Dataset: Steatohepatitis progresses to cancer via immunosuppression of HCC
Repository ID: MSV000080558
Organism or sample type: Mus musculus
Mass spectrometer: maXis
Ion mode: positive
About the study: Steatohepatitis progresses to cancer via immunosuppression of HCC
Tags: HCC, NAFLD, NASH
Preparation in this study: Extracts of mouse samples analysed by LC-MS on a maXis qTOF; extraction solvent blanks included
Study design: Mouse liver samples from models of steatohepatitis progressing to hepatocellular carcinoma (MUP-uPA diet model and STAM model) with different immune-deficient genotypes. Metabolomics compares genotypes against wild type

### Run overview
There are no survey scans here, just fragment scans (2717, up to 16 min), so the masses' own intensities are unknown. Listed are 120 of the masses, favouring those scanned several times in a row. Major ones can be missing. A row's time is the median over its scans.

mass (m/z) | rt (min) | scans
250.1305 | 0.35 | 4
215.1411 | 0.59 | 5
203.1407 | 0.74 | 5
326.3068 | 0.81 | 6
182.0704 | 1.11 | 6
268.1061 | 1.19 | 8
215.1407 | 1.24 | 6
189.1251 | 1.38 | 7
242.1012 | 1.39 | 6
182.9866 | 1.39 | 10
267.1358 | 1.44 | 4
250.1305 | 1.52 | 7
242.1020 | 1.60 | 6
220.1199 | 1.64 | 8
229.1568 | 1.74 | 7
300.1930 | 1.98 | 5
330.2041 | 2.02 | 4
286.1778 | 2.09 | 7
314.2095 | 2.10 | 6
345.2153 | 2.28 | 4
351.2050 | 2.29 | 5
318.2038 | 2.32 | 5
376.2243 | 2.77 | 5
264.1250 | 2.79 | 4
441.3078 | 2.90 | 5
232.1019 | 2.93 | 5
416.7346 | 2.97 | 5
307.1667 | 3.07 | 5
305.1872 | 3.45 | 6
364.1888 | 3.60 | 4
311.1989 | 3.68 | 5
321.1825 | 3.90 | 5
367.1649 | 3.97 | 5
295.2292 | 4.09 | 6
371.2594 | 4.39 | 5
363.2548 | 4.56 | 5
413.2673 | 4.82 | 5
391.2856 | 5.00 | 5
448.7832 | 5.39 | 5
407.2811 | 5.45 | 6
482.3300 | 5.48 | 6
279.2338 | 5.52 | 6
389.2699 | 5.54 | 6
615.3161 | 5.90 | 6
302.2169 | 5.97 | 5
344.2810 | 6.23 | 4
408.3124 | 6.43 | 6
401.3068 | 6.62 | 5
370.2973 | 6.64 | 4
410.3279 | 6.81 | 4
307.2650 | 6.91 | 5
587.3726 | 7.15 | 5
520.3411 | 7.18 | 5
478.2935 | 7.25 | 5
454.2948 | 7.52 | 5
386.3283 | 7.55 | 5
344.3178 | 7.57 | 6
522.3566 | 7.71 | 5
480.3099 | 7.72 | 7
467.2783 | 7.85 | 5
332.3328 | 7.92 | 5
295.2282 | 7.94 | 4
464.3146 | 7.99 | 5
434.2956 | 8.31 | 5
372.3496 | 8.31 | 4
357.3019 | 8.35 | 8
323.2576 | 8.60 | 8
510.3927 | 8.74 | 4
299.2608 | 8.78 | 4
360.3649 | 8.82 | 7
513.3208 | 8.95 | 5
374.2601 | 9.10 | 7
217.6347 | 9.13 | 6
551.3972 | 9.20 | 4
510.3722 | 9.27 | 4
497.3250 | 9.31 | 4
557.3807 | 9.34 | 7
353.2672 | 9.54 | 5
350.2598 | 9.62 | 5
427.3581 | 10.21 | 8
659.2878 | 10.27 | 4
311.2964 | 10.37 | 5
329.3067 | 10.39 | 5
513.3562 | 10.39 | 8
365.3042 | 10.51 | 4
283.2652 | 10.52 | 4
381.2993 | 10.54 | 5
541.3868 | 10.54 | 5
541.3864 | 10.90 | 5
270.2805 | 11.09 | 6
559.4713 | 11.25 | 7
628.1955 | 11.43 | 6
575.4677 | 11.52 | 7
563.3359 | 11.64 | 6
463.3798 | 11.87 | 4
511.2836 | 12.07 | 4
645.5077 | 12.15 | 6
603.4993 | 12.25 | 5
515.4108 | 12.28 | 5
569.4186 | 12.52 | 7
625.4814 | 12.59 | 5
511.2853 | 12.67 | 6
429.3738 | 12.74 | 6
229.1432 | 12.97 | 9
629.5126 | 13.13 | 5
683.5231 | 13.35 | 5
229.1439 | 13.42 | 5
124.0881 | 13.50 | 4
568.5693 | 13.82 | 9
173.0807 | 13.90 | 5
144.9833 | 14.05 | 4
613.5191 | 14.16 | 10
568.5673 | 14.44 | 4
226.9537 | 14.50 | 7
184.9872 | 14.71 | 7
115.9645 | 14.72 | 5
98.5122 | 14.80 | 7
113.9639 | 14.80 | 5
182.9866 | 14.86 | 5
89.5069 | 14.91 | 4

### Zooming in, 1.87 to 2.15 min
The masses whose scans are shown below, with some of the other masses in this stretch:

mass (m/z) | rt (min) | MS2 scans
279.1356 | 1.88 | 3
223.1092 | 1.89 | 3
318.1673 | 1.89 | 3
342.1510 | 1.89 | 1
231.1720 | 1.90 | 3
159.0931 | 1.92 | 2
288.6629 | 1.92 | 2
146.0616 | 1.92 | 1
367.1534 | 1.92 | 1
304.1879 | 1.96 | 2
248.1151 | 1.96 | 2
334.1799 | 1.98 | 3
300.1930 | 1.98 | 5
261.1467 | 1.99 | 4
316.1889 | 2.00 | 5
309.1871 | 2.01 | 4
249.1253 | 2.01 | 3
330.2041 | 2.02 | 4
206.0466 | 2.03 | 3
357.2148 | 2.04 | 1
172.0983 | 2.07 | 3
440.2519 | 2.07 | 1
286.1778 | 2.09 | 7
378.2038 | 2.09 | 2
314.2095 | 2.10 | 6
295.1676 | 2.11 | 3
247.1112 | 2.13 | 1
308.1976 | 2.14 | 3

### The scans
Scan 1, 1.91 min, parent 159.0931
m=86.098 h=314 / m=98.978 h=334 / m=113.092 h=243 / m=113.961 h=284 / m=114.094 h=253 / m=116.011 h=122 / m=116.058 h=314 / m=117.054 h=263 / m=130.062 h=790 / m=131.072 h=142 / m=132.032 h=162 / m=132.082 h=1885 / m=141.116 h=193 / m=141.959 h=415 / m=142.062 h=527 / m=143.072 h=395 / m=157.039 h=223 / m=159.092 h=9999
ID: The ion is C10H11N2+. A better scan would help confirm this.

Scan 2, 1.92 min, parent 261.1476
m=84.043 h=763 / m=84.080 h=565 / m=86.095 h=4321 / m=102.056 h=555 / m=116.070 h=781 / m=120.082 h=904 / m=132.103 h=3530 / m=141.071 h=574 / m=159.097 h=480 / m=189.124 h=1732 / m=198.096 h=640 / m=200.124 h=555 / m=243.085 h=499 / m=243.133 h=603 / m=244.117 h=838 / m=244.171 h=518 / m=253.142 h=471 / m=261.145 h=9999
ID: C11H21N2O5+; most likely C11H20N2O5 as [M+H]+. No structure assigned.

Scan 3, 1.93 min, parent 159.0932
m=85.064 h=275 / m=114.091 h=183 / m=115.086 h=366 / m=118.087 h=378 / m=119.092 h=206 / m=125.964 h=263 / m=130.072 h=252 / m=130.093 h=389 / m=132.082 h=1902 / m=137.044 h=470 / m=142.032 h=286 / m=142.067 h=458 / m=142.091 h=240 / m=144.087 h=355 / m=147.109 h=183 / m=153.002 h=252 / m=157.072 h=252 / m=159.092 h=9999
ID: The ion is C10H11N2+. A better scan would help confirm this.

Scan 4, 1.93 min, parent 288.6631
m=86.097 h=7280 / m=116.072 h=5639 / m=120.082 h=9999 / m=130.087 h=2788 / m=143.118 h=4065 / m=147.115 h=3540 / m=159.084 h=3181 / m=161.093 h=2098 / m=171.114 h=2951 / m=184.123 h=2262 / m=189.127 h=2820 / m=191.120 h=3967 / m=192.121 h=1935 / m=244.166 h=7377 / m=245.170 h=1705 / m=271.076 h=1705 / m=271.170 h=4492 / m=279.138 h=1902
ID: Fragments with one fitting formula: 86.097 C5H12N+. Often a marker: 86.097 (leucine or isoleucine immonium); isomers are possible. No formula scored well. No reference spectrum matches.

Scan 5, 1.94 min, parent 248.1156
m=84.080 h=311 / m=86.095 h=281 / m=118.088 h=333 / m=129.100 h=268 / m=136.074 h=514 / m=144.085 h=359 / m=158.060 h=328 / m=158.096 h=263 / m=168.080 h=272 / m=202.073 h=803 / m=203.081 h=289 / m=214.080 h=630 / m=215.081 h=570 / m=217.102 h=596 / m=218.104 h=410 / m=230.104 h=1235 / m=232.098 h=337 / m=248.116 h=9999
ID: Best ion formula, uncertain: C10H18NO6+. This spectrum alone may not be enough to confirm it.
Structure candidates for C10H17NO6 [M+H]+, most likely first: CCC(C)C(NC(=O)C(O)CC(=O)O)C(=O)O (in silico), p=9%; CCC(C)C(NC(=O)CC(O)C(=O)O)C(=O)O, p=3%; none of these, p=88%
Fragment ions: 84.080 C5H10N+; 118.088 C5H12NO2+; 158.060 C10H8NO+; 202.073 C8H12NO5+ (C2H6O lost); 218.104 C9H16NO5+ (CH2O lost); 230.104 C10H16NO5+ (H2O lost); 248.116 C10H18NO6+ (precursor)

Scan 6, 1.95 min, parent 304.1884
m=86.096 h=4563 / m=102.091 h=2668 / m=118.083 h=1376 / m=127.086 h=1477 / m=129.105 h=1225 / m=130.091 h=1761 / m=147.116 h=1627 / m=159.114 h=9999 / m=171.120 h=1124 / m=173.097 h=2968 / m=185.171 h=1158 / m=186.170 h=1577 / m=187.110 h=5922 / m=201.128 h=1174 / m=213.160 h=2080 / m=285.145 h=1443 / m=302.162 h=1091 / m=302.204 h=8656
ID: C13H26N3O5+; most likely C13H25N3O5 as [M+H]+. No structure assigned. A better scan would help confirm this.
Fragment ions: 86.096 C5H12N+; 102.091 C5H12NO+; 127.086 C6H11N2O+; 159.114 C7H15N2O2+; 173.097 C12H13O+; 187.110 C8H15N2O3+; 213.160 C11H21N2O2+ (C2H5NO3 lost)

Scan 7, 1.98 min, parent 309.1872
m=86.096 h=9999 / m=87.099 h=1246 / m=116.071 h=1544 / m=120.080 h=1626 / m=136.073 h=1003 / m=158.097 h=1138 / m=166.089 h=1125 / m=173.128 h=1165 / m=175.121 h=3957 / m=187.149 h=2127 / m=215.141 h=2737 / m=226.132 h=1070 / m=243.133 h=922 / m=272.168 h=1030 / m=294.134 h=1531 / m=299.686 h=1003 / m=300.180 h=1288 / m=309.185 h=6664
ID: Fragments with one fitting formula: 158.097 C11H12N+, 116.071 C5H10NO2+, 86.096 C5H12N+. Often a marker: 86.096 (leucine or isoleucine immonium); isomers are possible. No formula scored well. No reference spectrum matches.

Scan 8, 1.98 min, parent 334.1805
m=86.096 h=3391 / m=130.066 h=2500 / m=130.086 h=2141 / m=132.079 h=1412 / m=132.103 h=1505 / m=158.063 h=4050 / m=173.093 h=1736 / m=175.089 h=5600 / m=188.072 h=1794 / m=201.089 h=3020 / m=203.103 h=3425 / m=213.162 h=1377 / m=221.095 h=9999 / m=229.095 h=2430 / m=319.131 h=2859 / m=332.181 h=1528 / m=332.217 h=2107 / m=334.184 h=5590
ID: Fragments with one fitting formula: 130.066 C9H8N+, 86.096 C5H12N+. Often a marker: 130.066 (indole methylene), 86.096 (leucine or isoleucine immonium); isomers are possible. No formula scored well. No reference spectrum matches.

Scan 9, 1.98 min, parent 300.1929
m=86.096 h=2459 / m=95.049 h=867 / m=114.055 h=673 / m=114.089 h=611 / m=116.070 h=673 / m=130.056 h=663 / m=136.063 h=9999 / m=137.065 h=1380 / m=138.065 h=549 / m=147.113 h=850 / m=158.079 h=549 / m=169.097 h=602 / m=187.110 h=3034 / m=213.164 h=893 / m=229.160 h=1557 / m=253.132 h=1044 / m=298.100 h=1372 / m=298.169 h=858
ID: Fragments with one fitting formula: 147.113 C6H15N2O2+, 116.070 C5H10NO2+, 86.096 C5H12N+. Often a marker: 86.096 (leucine or isoleucine immonium); isomers are possible. Candidate ion formulas, none certain: C14H26N3O4+, score 0.14. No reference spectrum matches.

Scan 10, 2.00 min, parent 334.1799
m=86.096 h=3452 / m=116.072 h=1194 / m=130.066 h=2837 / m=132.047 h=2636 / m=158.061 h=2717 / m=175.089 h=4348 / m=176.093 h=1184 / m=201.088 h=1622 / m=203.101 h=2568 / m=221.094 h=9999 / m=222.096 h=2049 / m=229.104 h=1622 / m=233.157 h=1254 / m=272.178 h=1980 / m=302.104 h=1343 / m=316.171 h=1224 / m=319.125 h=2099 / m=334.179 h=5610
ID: C17H24N3O4+; most likely C17H23N3O4 as [M+H]+. No structure assigned. A better scan would help confirm this.
Fragment ions: 86.096 C5H12N+; 116.072 C5H10NO2+; 130.066 C9H8N+; 158.061 C10H8NO+; 201.088 C8H13N2O4+; 221.094 C11H13N2O3+; 233.157 C15H21O2+; 272.178 C16H22N3O+ (CH2O3 lost); 334.179 C17H24N3O4+ (precursor)

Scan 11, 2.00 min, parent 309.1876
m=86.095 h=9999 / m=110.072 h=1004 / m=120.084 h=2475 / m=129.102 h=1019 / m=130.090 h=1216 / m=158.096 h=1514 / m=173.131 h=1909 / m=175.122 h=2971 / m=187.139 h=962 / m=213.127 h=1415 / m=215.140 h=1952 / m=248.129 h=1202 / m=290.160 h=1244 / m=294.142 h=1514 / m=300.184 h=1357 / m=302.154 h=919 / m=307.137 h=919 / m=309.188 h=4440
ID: Fragments with one fitting formula: 86.095 C5H12N+. Often a marker: 86.095 (leucine or isoleucine immonium); isomers are possible. No formula scored well. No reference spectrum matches.

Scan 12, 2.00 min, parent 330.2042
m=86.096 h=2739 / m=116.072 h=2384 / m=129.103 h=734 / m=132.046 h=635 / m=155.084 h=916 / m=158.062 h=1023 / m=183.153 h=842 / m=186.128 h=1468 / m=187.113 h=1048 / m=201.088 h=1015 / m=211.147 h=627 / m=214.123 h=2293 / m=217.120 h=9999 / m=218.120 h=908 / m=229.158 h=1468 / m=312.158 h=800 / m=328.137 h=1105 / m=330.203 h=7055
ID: C15H28N3O5+; most likely C15H27N3O5 as [M+H]+. No structure assigned. A better scan would help confirm this.
Structure candidates for C15H27N3O5 [M+H]+, most likely first: Thr-Ile-Pro, CCC(C)C(NC(=O)C(N)C(C)O)C(=O)N1CCCC1C(=O)O, p=13%; Thr-Leu-Pro, CC(C)CC(NC(=O)C(N)C(C)O)C(=O)N1CCCC1C(=O)O, p=12%; Ile-Thr-Pro, CCC(C)C(N)C(=O)NC(C(=O)N1CCCC1C(=O)O)C(C)O, p=9%; Leu-Thr-Pro, CC(C)CC(N)C(=O)NC(C(=O)N1CCCC1C(=O)O)C(C)O, p=7%; none of these, p=59%
Fragment ions: 86.096 C5H12N+; 116.072 C5H10NO2+; 129.103 C6H13N2O+; 132.046 C8H6NO+; 155.084 C7H11N2O2+; 158.062 C10H8NO+; 186.128 C13H16N+; 187.113 C13H15O+; 201.088 C8H13N2O4+; 211.147 C11H19N2O2+; 214.123 C14H16NO+; 217.120 C9H17N2O4+; 229.158 C11H21N2O3+; 330.203 C15H28N3O5+ (precursor)

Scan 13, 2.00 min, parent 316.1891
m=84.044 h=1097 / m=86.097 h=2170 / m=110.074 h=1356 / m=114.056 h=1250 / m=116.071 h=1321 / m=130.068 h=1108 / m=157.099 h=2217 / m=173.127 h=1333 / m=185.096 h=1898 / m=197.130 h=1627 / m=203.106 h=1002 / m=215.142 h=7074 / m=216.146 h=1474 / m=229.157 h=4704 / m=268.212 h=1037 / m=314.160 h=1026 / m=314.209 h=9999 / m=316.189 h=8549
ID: C14H26N3O5+; most likely C14H25N3O5 as [M+H]+. No structure assigned. A better scan would help confirm this.
Fragment ions: 84.044 C4H6NO+; 86.097 C5H12N+; 114.056 C5H8NO2+; 116.071 C5H10NO2+; 157.099 C7H13N2O2+; 197.130 C10H17N2O2+; 215.142 C10H19N2O3+; 229.157 C11H21N2O3+ (C3H5NO2 lost); 316.189 C14H26N3O5+ (precursor)

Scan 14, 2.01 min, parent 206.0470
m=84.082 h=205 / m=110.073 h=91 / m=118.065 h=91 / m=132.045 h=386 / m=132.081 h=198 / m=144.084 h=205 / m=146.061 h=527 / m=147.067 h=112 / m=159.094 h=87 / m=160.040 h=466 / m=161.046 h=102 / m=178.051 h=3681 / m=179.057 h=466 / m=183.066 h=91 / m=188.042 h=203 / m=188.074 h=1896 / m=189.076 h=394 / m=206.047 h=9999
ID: [M+H]+ of C10H7NO4, probably xanthurenic acid, O=C(O)c1cc(O)c2cccc(O)c2n1. Likely class: Quinolines and derivatives.
Structure candidates for C10H7NO4 [M+H]+, most likely first: xanthurenic acid, O=C(O)c1cc(O)c2cccc(O)c2n1, p=73%; none of these, p=27%
Fragment ions: 132.045 C8H6NO+ (C2H2O3 lost); 160.040 C9H6NO2+ (CH2O2 lost); 178.051 C9H8NO3+ (CO lost); 206.047 C10H8NO4+ (precursor)

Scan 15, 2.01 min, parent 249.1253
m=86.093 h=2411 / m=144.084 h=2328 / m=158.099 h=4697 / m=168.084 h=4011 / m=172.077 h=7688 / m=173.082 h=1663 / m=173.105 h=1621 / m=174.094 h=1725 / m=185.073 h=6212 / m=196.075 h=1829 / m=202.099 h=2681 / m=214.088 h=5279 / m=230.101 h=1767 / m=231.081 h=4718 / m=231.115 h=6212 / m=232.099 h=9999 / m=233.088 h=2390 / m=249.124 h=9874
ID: Best ion formula, uncertain: C13H17N2O3+.
Fragment ions: 158.099 C11H12N+ (C2H5NO3 lost); 172.077 C11H10NO+ (C2H7NO2 lost); 185.073 C11H9N2O+; 196.075 C13H10NO+ (2 H2O + NH3 lost); 214.088 C13H12NO2+ (H2O + NH3 lost); 231.115 C13H15N2O2+ (H2O lost); 232.099 C13H14NO3+ (NH3 lost); 249.124 C13H17N2O3+ (precursor)

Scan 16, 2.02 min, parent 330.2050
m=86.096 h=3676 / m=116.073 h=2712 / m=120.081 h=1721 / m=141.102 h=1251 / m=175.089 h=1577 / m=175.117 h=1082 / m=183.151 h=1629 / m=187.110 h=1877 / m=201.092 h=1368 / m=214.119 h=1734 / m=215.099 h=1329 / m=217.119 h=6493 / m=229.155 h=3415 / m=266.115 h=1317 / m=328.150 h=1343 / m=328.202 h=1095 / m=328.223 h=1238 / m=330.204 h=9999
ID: C15H28N3O5+; most likely C15H27N3O5 as [M+H]+. No structure assigned. A better scan would help confirm this.
Structure candidates for C15H27N3O5 [M+H]+, most likely first: Thr-Ile-Pro, CCC(C)C(NC(=O)C(N)C(C)O)C(=O)N1CCCC1C(=O)O, p=11%; Thr-Leu-Pro, CC(C)CC(NC(=O)C(N)C(C)O)C(=O)N1CCCC1C(=O)O, p=11%; Ile-Thr-Pro, CCC(C)C(N)C(=O)NC(C(=O)N1CCCC1C(=O)O)C(C)O, p=8%; Leu-Thr-Pro, CC(C)CC(N)C(=O)NC(C(=O)N1CCCC1C(=O)O)C(C)O, p=6%; none of these, p=64%
Fragment ions: 86.096 C5H12N+; 120.081 C8H10N+; 141.102 C7H13N2O+; 175.089 C10H11N2O+; 183.151 C10H19N2O+; 187.110 C8H15N2O3+; 201.092 C13H13O2+; 214.119 C9H16N3O3+; 217.119 C9H17N2O4+; 229.155 C11H21N2O3+; 330.204 C15H28N3O5+ (precursor)

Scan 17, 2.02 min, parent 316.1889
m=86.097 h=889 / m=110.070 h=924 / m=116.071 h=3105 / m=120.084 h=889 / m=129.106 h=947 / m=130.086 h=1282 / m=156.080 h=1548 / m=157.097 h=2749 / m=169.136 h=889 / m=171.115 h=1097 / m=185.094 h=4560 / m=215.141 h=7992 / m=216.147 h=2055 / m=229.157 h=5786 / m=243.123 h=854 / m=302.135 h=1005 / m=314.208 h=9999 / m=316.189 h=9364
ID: C14H26N3O5+; most likely C14H25N3O5 as [M+H]+. No structure assigned. A better scan would help confirm this.
Fragment ions: 86.097 C5H12N+; 116.071 C5H10NO2+; 130.086 C6H12NO2+; 157.097 C7H13N2O2+; 169.136 C9H17N2O+; 171.115 C8H15N2O2+; 185.094 C8H13N2O3+; 215.141 C10H19N2O3+; 229.157 C11H21N2O3+ (C3H5NO2 lost); 243.123 C12H19O5+ (C2H7N3 lost); 316.189 C14H26N3O5+ (precursor)

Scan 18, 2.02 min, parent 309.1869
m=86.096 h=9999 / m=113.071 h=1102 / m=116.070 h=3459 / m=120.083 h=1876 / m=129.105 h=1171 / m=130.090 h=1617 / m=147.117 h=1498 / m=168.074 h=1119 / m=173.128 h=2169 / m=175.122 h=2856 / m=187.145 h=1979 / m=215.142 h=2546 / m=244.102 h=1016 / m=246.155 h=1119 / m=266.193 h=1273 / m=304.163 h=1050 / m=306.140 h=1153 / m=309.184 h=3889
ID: Fragments with one fitting formula: 116.070 C5H10NO2+, 86.096 C5H12N+. Often a marker: 86.096 (leucine or isoleucine immonium); isomers are possible. No formula scored well. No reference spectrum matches.

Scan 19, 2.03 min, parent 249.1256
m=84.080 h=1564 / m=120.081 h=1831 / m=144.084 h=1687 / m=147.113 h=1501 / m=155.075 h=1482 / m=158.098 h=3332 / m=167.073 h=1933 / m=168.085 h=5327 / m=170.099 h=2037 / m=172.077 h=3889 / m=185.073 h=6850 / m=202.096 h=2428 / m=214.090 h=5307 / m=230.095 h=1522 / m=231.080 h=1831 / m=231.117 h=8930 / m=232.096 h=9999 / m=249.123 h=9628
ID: Best ion formula, uncertain: C13H17N2O3+. This ion alone may not settle the call.

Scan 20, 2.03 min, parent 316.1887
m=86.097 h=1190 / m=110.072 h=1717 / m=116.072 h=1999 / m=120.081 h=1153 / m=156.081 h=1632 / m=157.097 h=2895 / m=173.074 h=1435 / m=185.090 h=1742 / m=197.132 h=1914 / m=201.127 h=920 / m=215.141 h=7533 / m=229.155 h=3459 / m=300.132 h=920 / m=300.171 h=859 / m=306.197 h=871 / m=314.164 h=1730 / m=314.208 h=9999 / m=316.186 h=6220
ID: C14H26N3O5+; most likely C14H25N3O5 as [M+H]+. No structure assigned. A better scan would help confirm this.
Fragment ions: 86.097 C5H12N+; 110.072 C5H8N3+; 116.072 C5H10NO2+; 120.081 C8H10N+; 156.081 C11H10N+; 157.097 C7H13N2O2+; 215.141 C10H19N2O3+; 229.155 C11H21N2O3+ (C3H5NO2 lost); 316.186 C14H26N3O5+ (precursor)

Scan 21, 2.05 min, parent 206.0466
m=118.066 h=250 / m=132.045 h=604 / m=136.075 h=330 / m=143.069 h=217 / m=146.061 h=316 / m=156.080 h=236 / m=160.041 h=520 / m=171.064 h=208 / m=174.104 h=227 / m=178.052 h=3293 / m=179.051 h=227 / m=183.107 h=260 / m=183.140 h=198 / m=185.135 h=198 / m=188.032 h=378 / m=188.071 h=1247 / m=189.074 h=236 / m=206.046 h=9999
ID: C10H8NO4+; most likely C10H7NO4 as [M+H]+. No structure assigned.
Structure candidates for C10H7NO4 [M+H]+, most likely first: xanthurenic acid, O=C(O)c1cc(O)c2cccc(O)c2n1, p=26%; none of these, p=74%
Fragment ions: 118.066 C8H8N+ (C2O4 lost); 132.045 C8H6NO+ (C2H2O3 lost); 160.041 C9H6NO2+ (CH2O2 lost); 178.052 C9H8NO3+ (CO lost); 206.046 C10H8NO4+ (precursor)

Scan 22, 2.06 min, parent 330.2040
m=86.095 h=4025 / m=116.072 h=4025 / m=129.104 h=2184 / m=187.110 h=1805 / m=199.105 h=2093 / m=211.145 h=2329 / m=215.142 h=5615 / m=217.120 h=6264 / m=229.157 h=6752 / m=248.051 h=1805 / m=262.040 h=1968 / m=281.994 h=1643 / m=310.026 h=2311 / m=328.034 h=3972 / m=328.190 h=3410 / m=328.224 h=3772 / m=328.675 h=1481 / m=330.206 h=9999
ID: C15H28N3O5+; most likely C15H27N3O5 as [M+H]+. No structure assigned. Likely class: Carboxylic acids and derivatives. A better scan would help confirm this.
Structure candidates for C15H27N3O5 [M+H]+, most likely first: Thr-Leu-Pro, CC(C)CC(NC(=O)C(N)C(C)O)C(=O)N1CCCC1C(=O)O, p=7%; Thr-Ile-Pro, CCC(C)C(NC(=O)C(N)C(C)O)C(=O)N1CCCC1C(=O)O, p=5%; none of these, p=88%
Fragment ions: 116.072 C5H10NO2+; 129.104 C6H13N2O+; 187.110 C8H15N2O3+; 211.145 C11H19N2O2+; 215.142 C10H19N2O3+; 217.120 C9H17N2O4+; 229.157 C11H21N2O3+; 330.206 C15H28N3O5+ (precursor)

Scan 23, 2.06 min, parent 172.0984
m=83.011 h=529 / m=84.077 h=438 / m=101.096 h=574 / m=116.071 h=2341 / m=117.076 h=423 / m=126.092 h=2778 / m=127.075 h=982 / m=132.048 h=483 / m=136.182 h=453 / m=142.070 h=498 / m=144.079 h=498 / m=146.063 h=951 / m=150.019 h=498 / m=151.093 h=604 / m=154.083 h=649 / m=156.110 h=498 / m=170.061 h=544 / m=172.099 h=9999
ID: C8H14NO3+; most likely C8H13NO3 as [M+H]+. No structure assigned.

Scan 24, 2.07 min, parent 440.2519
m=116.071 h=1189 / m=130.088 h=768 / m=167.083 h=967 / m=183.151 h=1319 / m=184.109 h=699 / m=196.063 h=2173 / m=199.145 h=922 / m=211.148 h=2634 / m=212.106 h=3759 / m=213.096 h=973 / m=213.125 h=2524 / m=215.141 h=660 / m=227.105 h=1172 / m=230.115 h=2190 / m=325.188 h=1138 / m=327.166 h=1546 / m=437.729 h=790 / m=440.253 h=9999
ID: C20H34N5O6+; most likely C20H33N5O6 as [M+H]+. No structure assigned.
Fragment ions: 116.071 C5H10NO2+; 130.088 C6H12NO2+; 167.083 C8H11N2O2+; 183.151 C10H19N2O+; 184.109 C8H14N3O2+; 196.063 C10H6N5+; 199.145 C10H19N2O2+; 211.148 C16H19+; 213.125 C10H17N2O3+; 215.141 C10H19N2O3+; 227.105 C10H15N2O4+; 230.115 C9H16N3O4+; 325.188 C15H25N4O4+; 327.166 C14H23N4O5+; 440.253 C20H34N5O6+ (precursor)

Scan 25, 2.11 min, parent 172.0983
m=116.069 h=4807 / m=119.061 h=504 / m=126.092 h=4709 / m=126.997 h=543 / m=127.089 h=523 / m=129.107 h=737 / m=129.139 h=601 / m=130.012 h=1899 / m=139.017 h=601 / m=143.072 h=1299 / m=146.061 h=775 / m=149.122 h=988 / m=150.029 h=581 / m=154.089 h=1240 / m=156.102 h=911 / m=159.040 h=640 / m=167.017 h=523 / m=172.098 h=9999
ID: C8H14NO3+; most likely C8H13NO3 as [M+H]+. No structure assigned.

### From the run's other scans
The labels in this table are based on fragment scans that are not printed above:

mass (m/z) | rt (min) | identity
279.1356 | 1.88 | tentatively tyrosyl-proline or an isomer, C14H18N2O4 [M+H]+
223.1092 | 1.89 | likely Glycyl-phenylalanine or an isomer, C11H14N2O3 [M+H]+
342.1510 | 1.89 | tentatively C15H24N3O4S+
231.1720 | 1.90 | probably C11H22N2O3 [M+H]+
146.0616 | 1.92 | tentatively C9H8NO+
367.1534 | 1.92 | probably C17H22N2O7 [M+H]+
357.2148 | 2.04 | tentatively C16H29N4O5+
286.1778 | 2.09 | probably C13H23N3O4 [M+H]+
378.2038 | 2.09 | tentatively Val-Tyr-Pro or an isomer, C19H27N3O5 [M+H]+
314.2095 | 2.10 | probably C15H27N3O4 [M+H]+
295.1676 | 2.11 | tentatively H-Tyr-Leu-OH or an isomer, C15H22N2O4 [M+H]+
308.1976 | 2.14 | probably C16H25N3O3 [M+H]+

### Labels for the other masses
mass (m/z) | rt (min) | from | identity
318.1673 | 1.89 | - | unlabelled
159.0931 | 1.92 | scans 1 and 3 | probably C10H11N2+
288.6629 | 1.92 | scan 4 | unlabelled
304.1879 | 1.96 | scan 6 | probably C13H25N3O5 [M+H]+
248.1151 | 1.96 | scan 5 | tentatively C10H18NO6+
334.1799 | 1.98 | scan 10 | probably C17H23N3O4 [M+H]+
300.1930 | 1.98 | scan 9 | unlabelled
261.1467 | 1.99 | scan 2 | probably C11H20N2O5 [M+H]+
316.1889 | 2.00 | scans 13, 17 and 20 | probably C14H25N3O5 [M+H]+
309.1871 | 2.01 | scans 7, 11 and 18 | unlabelled
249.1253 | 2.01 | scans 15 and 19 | tentatively C13H17N2O3+
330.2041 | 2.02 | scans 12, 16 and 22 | probably C15H27N3O5 [M+H]+
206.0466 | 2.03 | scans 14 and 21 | likely xanthurenic acid, C10H7NO4 [M+H]+
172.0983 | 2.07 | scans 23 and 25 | probably C8H13NO3 [M+H]+
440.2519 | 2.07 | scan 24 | probably C20H33N5O6 [M+H]+
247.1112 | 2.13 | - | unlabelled